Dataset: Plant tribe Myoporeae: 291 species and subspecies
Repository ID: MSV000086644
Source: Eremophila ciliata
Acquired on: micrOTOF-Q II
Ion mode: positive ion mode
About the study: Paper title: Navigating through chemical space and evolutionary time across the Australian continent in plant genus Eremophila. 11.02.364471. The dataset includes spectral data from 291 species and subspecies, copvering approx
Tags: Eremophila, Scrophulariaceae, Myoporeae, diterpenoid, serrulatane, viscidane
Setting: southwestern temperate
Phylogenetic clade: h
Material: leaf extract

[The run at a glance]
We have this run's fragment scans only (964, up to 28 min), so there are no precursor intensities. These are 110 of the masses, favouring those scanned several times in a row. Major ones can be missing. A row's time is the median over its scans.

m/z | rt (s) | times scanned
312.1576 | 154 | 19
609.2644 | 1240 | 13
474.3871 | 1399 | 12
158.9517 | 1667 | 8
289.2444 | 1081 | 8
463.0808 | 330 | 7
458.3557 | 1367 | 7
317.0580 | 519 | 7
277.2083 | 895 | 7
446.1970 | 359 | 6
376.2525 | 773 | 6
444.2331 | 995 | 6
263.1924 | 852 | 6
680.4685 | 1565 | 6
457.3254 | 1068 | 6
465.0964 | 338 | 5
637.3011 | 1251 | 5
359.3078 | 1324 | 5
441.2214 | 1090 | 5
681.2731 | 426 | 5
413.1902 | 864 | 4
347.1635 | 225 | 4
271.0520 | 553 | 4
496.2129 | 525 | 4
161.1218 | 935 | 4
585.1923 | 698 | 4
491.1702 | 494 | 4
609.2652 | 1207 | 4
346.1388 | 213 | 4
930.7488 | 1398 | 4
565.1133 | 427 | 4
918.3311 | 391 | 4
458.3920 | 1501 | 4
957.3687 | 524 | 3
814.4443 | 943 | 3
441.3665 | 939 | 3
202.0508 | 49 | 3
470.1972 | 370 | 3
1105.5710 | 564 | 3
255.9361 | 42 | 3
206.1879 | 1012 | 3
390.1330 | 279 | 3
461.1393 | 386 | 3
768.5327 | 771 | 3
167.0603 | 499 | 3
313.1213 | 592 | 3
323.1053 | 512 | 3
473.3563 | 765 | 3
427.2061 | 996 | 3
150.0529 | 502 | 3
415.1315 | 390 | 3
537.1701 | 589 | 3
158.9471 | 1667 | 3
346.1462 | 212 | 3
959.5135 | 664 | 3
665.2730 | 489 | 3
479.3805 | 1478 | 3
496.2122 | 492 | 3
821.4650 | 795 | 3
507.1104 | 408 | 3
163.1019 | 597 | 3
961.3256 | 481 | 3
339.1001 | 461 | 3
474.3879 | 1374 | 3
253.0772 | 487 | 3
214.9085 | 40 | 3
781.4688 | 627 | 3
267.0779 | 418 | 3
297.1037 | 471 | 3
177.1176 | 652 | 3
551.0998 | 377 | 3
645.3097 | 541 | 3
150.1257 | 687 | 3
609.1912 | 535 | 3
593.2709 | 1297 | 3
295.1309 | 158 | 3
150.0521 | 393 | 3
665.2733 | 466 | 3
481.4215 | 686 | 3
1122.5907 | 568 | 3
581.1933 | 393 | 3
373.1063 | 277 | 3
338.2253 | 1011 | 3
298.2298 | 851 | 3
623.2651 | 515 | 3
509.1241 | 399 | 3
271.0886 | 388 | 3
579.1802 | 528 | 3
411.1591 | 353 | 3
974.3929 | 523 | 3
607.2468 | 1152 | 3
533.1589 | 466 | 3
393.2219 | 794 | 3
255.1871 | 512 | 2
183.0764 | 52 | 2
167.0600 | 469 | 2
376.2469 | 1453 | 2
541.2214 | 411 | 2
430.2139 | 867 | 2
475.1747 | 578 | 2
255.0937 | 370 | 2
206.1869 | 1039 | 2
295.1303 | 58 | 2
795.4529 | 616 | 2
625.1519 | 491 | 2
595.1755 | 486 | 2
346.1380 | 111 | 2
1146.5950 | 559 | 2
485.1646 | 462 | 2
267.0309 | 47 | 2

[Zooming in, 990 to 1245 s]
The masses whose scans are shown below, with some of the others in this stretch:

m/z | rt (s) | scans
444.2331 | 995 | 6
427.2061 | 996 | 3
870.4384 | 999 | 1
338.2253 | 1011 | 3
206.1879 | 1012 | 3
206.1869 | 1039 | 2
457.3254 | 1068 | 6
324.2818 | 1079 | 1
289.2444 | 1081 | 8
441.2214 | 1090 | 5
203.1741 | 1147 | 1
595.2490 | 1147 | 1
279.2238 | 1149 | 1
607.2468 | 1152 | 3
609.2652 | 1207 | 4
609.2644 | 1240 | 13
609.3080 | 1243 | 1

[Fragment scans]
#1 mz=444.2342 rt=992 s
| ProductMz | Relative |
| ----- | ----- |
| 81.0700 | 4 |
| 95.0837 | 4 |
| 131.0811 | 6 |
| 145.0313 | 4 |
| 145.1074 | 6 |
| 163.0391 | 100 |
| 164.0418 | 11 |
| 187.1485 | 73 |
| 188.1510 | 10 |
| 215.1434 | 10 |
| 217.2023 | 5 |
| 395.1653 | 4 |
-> C25H34NO6+; most likely C25H30O6 as [M+NH4]+. No structure assigned. (p = 0.71).
Possible structures for C25H30O6 [M+NH4]+ (probability): C=C(C(=O)OC)C1CCC2(C)CCC=C(COC(=O)C=Cc3ccc(O)c(O)c3)C2C1 (in silico) 0.12; not listed 0.88
Fragment ions: 215.1434 C15H19O+; 187.1485 C14H19+; 163.0391 C9H7O3+; 95.0837 C7H11+; 81.0700 C6H9+

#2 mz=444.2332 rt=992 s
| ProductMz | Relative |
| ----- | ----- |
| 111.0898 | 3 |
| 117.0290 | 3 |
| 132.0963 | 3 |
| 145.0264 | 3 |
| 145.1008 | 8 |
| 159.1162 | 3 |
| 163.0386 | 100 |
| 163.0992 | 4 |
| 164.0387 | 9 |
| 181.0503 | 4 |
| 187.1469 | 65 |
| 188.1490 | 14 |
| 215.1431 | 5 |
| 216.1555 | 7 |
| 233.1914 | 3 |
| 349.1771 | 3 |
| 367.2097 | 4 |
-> C25H34NO6+; most likely C25H30O6 as [M+NH4]+. No structure assigned. (p = 0.71).
Possible structures for C25H30O6 [M+NH4]+ (probability): C=C(C(=O)OC)C1CCC2(C)CCC=C(COC(=O)C=Cc3ccc(O)c(O)c3)C2C1 (in silico) 0.12; not listed 0.88
Fragment ions: 215.1431 C15H19O+; 187.1469 C14H19+; 163.0386 C9H7O3+; 145.1008 C11H13+

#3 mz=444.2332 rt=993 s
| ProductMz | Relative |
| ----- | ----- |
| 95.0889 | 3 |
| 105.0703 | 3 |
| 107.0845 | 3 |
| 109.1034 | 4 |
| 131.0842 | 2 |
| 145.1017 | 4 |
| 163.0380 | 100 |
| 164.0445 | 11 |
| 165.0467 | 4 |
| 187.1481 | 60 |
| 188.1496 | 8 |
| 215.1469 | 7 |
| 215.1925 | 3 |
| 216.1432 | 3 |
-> C25H34NO6+; most likely C25H30O6 as [M+NH4]+. No structure assigned. (p = 0.71).
Possible structures for C25H30O6 [M+NH4]+ (probability): C=C(C(=O)OC)C1CCC2(C)CCC=C(COC(=O)C=Cc3ccc(O)c(O)c3)C2C1 (in silico) 0.12; not listed 0.88
Fragment ions: 187.1481 C14H19+; 163.0380 C9H7O3+

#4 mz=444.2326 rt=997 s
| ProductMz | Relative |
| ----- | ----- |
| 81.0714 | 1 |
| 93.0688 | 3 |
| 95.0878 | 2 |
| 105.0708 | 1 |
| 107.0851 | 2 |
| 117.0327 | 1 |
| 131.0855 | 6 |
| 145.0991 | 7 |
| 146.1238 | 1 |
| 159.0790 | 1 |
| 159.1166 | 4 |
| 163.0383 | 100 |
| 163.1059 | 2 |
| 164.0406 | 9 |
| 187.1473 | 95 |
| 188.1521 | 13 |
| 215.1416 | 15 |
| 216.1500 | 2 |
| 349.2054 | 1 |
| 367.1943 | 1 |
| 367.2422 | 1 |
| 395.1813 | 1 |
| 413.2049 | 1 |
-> C25H34NO6+; most likely C25H30O6 as [M+NH4]+. No structure assigned. (p = 0.71).
Possible structures for C25H30O6 [M+NH4]+ (probability): C=C(C(=O)OC)C1CCC2(C)CCC=C(COC(=O)C=Cc3ccc(O)c(O)c3)C2C1 (in silico) 0.12; not listed 0.88
Fragment ions: 215.1416 C15H19O+; 187.1473 C14H19+; 163.0383 C9H7O3+; 159.1166 C12H15+; 131.0855 C10H11+

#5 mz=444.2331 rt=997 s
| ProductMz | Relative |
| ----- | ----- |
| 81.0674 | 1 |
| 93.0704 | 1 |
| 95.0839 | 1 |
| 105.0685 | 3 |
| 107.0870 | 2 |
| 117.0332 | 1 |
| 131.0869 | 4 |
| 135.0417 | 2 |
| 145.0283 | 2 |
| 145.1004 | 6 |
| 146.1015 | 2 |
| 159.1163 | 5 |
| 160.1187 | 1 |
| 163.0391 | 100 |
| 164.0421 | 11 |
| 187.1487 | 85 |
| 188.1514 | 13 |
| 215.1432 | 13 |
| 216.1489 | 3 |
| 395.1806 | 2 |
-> C25H34NO6+; most likely C25H30O6 as [M+NH4]+. No structure assigned. (p = 0.71).
Possible structures for C25H30O6 [M+NH4]+ (probability): C=C(C(=O)OC)C1CCC2(C)CCC=C(COC(=O)C=Cc3ccc(O)c(O)c3)C2C1 (in silico) 0.12; not listed 0.88
Fragment ions: 215.1432 C15H19O+; 187.1487 C14H19+; 163.0391 C9H7O3+; 159.1163 C12H15+; 145.1004 C11H13+; 131.0869 C10H11+

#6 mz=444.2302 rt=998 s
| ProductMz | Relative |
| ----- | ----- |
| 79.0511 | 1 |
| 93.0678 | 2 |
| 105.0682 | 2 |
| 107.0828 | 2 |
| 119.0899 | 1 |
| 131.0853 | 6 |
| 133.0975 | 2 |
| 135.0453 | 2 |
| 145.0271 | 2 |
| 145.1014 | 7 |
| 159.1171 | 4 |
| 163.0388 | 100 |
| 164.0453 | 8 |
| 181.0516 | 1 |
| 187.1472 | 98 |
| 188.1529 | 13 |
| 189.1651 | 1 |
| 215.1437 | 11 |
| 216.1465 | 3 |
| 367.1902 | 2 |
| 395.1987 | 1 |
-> C25H34NO6+; most likely C25H30O6 as [M+NH4]+. No structure assigned. (p = 0.72).
Possible structures for C25H30O6 [M+NH4]+ (probability): C=C(C(=O)OC)C1CCC2(C)CCC=C(COC(=O)C=Cc3ccc(O)c(O)c3)C2C1 (in silico) 0.12; not listed 0.88
Fragment ions: 215.1437 C15H19O+; 187.1472 C14H19+; 163.0388 C9H7O3+; 159.1171 C12H15+; 145.1014 C11H13+; 131.0853 C10H11+

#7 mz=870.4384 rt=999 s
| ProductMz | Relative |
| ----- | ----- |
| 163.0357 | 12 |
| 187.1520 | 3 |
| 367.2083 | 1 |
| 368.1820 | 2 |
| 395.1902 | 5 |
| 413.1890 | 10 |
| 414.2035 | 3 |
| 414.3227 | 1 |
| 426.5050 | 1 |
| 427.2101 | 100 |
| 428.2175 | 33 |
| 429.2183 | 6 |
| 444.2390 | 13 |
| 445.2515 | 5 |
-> Ion formula probably C50H64NO12+. This ion alone may not settle the call. (p = 0.70).
Fragment ions: 445.2515 C33H33O+; 413.1890 C31H25O+; 395.1902 C17H31O10+

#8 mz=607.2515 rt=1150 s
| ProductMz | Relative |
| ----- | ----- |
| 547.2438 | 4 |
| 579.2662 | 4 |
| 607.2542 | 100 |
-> Ion formula probably C32H40NaO10+. A better scan would help confirm this.

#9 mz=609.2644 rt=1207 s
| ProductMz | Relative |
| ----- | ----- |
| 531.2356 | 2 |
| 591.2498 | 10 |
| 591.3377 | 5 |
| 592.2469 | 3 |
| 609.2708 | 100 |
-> Ion formula probably C32H42NaO10+. A better scan would help confirm this. (p = 0.83).
Fragment ions: 609.2708 C32H42NaO10+ (precursor); 591.2498 C32H40NaO9+ loss of H2O

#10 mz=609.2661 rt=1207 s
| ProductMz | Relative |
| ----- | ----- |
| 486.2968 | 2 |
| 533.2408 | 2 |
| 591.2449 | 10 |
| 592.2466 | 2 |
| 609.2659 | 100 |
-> Ion formula probably C32H42NaO10+. A better scan would help confirm this.

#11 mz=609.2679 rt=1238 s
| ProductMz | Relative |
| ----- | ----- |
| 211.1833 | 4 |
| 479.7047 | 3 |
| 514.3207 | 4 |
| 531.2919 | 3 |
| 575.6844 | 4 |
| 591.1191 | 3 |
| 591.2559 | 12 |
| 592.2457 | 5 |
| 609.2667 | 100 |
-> Ion formula probably C32H42NaO10+. A better scan would help confirm this.

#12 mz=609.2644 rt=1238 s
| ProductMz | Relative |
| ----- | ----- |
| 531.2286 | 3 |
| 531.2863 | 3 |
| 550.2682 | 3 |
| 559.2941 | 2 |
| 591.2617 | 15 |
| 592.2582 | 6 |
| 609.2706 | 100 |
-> Ion formula probably C32H42NaO10+. A better scan would help confirm this. (p = 0.76).
Fragment ions: 609.2706 C32H42NaO10+ (precursor); 591.2617 C32H40NaO9+ loss of H2O; 531.2286 C30H36NaO7+ loss of C2H6O3

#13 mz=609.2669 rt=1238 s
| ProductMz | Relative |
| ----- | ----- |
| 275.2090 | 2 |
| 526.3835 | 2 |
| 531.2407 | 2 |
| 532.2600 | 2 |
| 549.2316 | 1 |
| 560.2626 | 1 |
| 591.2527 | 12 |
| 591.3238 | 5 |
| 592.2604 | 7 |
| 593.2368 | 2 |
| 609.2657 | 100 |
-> Ion formula probably C32H42NaO10+. A better scan would help confirm this. (p = 0.74).
Fragment ions: 609.2657 C32H42NaO10+ (precursor); 593.2368 C31H38NaO10+ loss of CH4; 591.2527 C32H40NaO9+ loss of H2O

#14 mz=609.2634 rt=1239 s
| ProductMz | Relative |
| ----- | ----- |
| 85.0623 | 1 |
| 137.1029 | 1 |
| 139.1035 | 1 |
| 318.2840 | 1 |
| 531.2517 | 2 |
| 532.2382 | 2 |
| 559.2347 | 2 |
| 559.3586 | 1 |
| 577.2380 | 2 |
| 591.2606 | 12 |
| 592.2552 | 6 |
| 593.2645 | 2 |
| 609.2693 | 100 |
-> Ion formula probably C32H42NaO10+. A better scan would help confirm this. (p = 0.73).
Fragment ions: 609.2693 C32H42NaO10+ (precursor); 591.2606 C32H40NaO9+ loss of H2O; 577.2380 C31H38NaO9+ loss of CH4O

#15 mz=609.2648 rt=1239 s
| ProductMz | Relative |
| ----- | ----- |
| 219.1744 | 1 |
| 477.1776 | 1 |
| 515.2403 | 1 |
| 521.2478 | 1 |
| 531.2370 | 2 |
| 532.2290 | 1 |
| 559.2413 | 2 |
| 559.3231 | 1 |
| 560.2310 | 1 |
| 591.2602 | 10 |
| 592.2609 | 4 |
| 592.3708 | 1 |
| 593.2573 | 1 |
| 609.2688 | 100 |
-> Ion formula probably C32H42NaO10+. A better scan would help confirm this. (p = 0.77).
Fragment ions: 609.2688 C32H42NaO10+ (precursor); 591.2602 C32H40NaO9+ loss of H2O; 219.1744 C15H23O+

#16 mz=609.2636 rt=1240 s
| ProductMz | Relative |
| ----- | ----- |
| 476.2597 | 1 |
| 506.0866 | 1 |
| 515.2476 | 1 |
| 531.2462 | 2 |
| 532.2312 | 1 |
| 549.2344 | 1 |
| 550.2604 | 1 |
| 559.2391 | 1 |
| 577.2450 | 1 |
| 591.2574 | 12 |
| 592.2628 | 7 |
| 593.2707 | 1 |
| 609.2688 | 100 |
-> Ion formula probably C32H42NaO10+. A better scan would help confirm this. (p = 0.73).
Fragment ions: 609.2688 C32H42NaO10+ (precursor); 591.2574 C32H40NaO9+ loss of H2O; 577.2450 C31H38NaO9+ loss of CH4O; 515.2476 C32H35O6+

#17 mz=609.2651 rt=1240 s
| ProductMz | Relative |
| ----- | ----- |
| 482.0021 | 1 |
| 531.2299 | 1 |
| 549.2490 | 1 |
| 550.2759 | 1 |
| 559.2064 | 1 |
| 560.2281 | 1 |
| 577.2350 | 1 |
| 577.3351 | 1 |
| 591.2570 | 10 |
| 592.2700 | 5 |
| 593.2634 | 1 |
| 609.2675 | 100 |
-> Ion formula probably C32H42NaO10+. A better scan would help confirm this. (p = 0.77).
Fragment ions: 609.2675 C32H42NaO10+ (precursor); 591.2570 C32H40NaO9+ loss of H2O; 577.2350 C31H38NaO9+ loss of CH4O; 531.2299 C30H36NaO7+ loss of C2H6O3

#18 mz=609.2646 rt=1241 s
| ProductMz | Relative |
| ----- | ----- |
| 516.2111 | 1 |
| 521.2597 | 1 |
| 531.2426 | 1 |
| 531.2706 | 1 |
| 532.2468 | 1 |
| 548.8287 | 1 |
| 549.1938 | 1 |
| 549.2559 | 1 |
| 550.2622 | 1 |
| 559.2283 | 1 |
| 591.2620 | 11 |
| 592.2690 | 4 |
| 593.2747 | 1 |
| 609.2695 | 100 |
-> Ion formula probably C32H42NaO10+. A better scan would help confirm this. (p = 0.77).
Fragment ions: 609.2695 C32H42NaO10+ (precursor); 591.2620 C32H40NaO9+ loss of H2O; 531.2706 C31H40NaO6+ loss of CH2O4; 531.2426 C32H35O7+

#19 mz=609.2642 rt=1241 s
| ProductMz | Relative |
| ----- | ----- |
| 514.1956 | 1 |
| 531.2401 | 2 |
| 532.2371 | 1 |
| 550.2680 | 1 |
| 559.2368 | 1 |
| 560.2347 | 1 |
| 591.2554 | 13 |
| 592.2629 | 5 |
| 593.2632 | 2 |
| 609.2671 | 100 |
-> Ion formula probably C32H42NaO10+. A better scan would help confirm this. (p = 0.75).
Fragment ions: 609.2671 C32H42NaO10+ (precursor); 591.2554 C32H40NaO9+ loss of H2O

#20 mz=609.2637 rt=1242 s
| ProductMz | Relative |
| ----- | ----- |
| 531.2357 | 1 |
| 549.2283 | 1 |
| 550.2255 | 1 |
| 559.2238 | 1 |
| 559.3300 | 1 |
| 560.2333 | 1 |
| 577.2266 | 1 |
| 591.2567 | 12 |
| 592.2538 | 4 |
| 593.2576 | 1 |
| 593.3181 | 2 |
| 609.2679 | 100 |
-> Ion formula probably C32H42NaO10+. A better scan would help confirm this. (p = 0.76).
Fragment ions: 609.2679 C32H42NaO10+ (precursor); 591.2567 C32H40NaO9+ loss of H2O

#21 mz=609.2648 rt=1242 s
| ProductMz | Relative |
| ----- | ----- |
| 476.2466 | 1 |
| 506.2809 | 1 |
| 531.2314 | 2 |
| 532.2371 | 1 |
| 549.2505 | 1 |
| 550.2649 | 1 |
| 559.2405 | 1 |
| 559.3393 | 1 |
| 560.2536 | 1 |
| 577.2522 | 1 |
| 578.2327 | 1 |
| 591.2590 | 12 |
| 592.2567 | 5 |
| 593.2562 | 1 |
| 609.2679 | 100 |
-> Ion formula probably C32H42NaO10+. A better scan would help confirm this. (p = 0.77).
Fragment ions: 609.2679 C32H42NaO10+ (precursor); 591.2590 C32H40NaO9+ loss of H2O

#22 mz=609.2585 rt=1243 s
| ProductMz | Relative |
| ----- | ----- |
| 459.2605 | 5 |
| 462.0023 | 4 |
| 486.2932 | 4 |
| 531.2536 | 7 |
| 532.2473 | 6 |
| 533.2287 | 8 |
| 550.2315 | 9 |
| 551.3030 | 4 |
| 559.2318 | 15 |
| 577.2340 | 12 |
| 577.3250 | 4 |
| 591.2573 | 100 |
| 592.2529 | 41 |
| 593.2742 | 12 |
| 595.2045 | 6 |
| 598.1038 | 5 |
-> Ion formula probably C32H42NaO10+. A better scan would help confirm this. (p = 0.55).
Fragment ions: 591.2573 C32H40NaO9+ loss of H2O; 577.2340 C31H38NaO9+ loss of CH4O

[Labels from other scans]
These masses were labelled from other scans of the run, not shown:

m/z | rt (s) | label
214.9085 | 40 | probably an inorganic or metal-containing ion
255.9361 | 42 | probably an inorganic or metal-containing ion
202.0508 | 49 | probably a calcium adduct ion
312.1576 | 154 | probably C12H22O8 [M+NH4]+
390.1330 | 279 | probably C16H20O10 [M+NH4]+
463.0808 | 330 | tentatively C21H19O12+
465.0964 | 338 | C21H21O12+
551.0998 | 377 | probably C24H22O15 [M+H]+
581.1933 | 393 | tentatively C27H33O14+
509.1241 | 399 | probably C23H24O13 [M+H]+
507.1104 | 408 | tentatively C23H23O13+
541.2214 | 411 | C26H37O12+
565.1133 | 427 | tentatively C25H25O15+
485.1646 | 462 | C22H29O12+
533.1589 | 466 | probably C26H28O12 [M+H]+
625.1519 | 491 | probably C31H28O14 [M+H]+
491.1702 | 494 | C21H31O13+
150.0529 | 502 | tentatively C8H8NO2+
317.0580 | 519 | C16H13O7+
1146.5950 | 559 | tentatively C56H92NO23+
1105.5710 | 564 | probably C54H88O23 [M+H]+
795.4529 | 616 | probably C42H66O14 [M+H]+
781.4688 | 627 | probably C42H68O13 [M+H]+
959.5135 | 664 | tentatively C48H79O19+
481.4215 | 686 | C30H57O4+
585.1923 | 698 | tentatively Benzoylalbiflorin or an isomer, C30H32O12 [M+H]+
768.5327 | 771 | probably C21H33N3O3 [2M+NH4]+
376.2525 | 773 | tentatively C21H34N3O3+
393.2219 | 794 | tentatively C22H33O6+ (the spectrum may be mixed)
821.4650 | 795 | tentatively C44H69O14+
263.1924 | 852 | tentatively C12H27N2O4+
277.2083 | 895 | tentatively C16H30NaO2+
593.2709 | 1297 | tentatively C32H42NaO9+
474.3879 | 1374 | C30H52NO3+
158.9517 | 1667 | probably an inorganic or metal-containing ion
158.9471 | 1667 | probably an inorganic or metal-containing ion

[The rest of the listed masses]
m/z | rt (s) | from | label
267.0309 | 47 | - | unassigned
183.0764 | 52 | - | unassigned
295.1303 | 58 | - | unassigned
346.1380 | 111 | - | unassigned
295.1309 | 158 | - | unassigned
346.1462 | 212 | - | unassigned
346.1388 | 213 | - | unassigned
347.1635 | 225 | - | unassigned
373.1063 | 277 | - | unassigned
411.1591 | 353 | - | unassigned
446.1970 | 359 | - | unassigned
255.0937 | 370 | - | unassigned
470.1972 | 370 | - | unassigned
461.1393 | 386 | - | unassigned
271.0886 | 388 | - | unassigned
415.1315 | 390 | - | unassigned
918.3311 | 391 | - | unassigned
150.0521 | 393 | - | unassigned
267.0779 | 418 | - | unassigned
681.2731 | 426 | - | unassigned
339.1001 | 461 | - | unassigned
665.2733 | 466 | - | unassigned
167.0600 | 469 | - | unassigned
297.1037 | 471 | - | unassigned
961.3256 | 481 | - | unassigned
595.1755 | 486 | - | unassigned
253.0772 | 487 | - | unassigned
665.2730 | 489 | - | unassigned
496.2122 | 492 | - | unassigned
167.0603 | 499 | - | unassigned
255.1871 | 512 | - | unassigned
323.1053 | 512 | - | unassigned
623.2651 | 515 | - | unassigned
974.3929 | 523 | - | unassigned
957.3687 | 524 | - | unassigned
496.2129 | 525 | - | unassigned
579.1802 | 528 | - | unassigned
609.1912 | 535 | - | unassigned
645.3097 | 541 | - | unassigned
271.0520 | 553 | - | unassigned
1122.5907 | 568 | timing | probably [M+NH4]+ of the molecule that gives 1105.5710 (C54H88O23)
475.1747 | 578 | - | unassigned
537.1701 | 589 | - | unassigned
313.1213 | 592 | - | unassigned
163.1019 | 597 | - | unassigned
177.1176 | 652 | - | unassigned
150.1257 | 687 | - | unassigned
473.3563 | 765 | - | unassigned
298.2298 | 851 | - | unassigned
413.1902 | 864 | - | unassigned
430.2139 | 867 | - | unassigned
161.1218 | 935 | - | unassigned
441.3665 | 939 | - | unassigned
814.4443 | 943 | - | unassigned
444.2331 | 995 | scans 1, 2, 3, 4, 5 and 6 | probably C25H30O6 [M+NH4]+
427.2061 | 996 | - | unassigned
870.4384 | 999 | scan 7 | tentatively C50H64NO12+
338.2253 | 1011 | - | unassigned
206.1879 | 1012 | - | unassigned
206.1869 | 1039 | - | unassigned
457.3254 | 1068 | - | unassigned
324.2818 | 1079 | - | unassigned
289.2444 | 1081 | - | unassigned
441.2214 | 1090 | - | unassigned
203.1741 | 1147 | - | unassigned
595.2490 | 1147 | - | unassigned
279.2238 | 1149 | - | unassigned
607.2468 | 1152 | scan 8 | tentatively C32H40NaO10+
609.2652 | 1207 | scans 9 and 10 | tentatively C32H42NaO10+
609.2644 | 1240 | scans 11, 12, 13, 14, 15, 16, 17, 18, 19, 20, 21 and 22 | tentatively C32H42NaO10+
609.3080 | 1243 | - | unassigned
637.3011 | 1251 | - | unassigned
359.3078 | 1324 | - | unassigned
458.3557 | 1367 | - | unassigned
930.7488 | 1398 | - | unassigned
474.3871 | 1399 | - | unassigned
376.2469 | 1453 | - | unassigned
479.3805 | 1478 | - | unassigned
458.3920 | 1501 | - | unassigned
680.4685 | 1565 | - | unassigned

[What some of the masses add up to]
- At 564 s, 2 masses probably come from one molecule, C54H88O23: 1105.5710 [M+H]+ and 1122.5907 [M+NH4]+.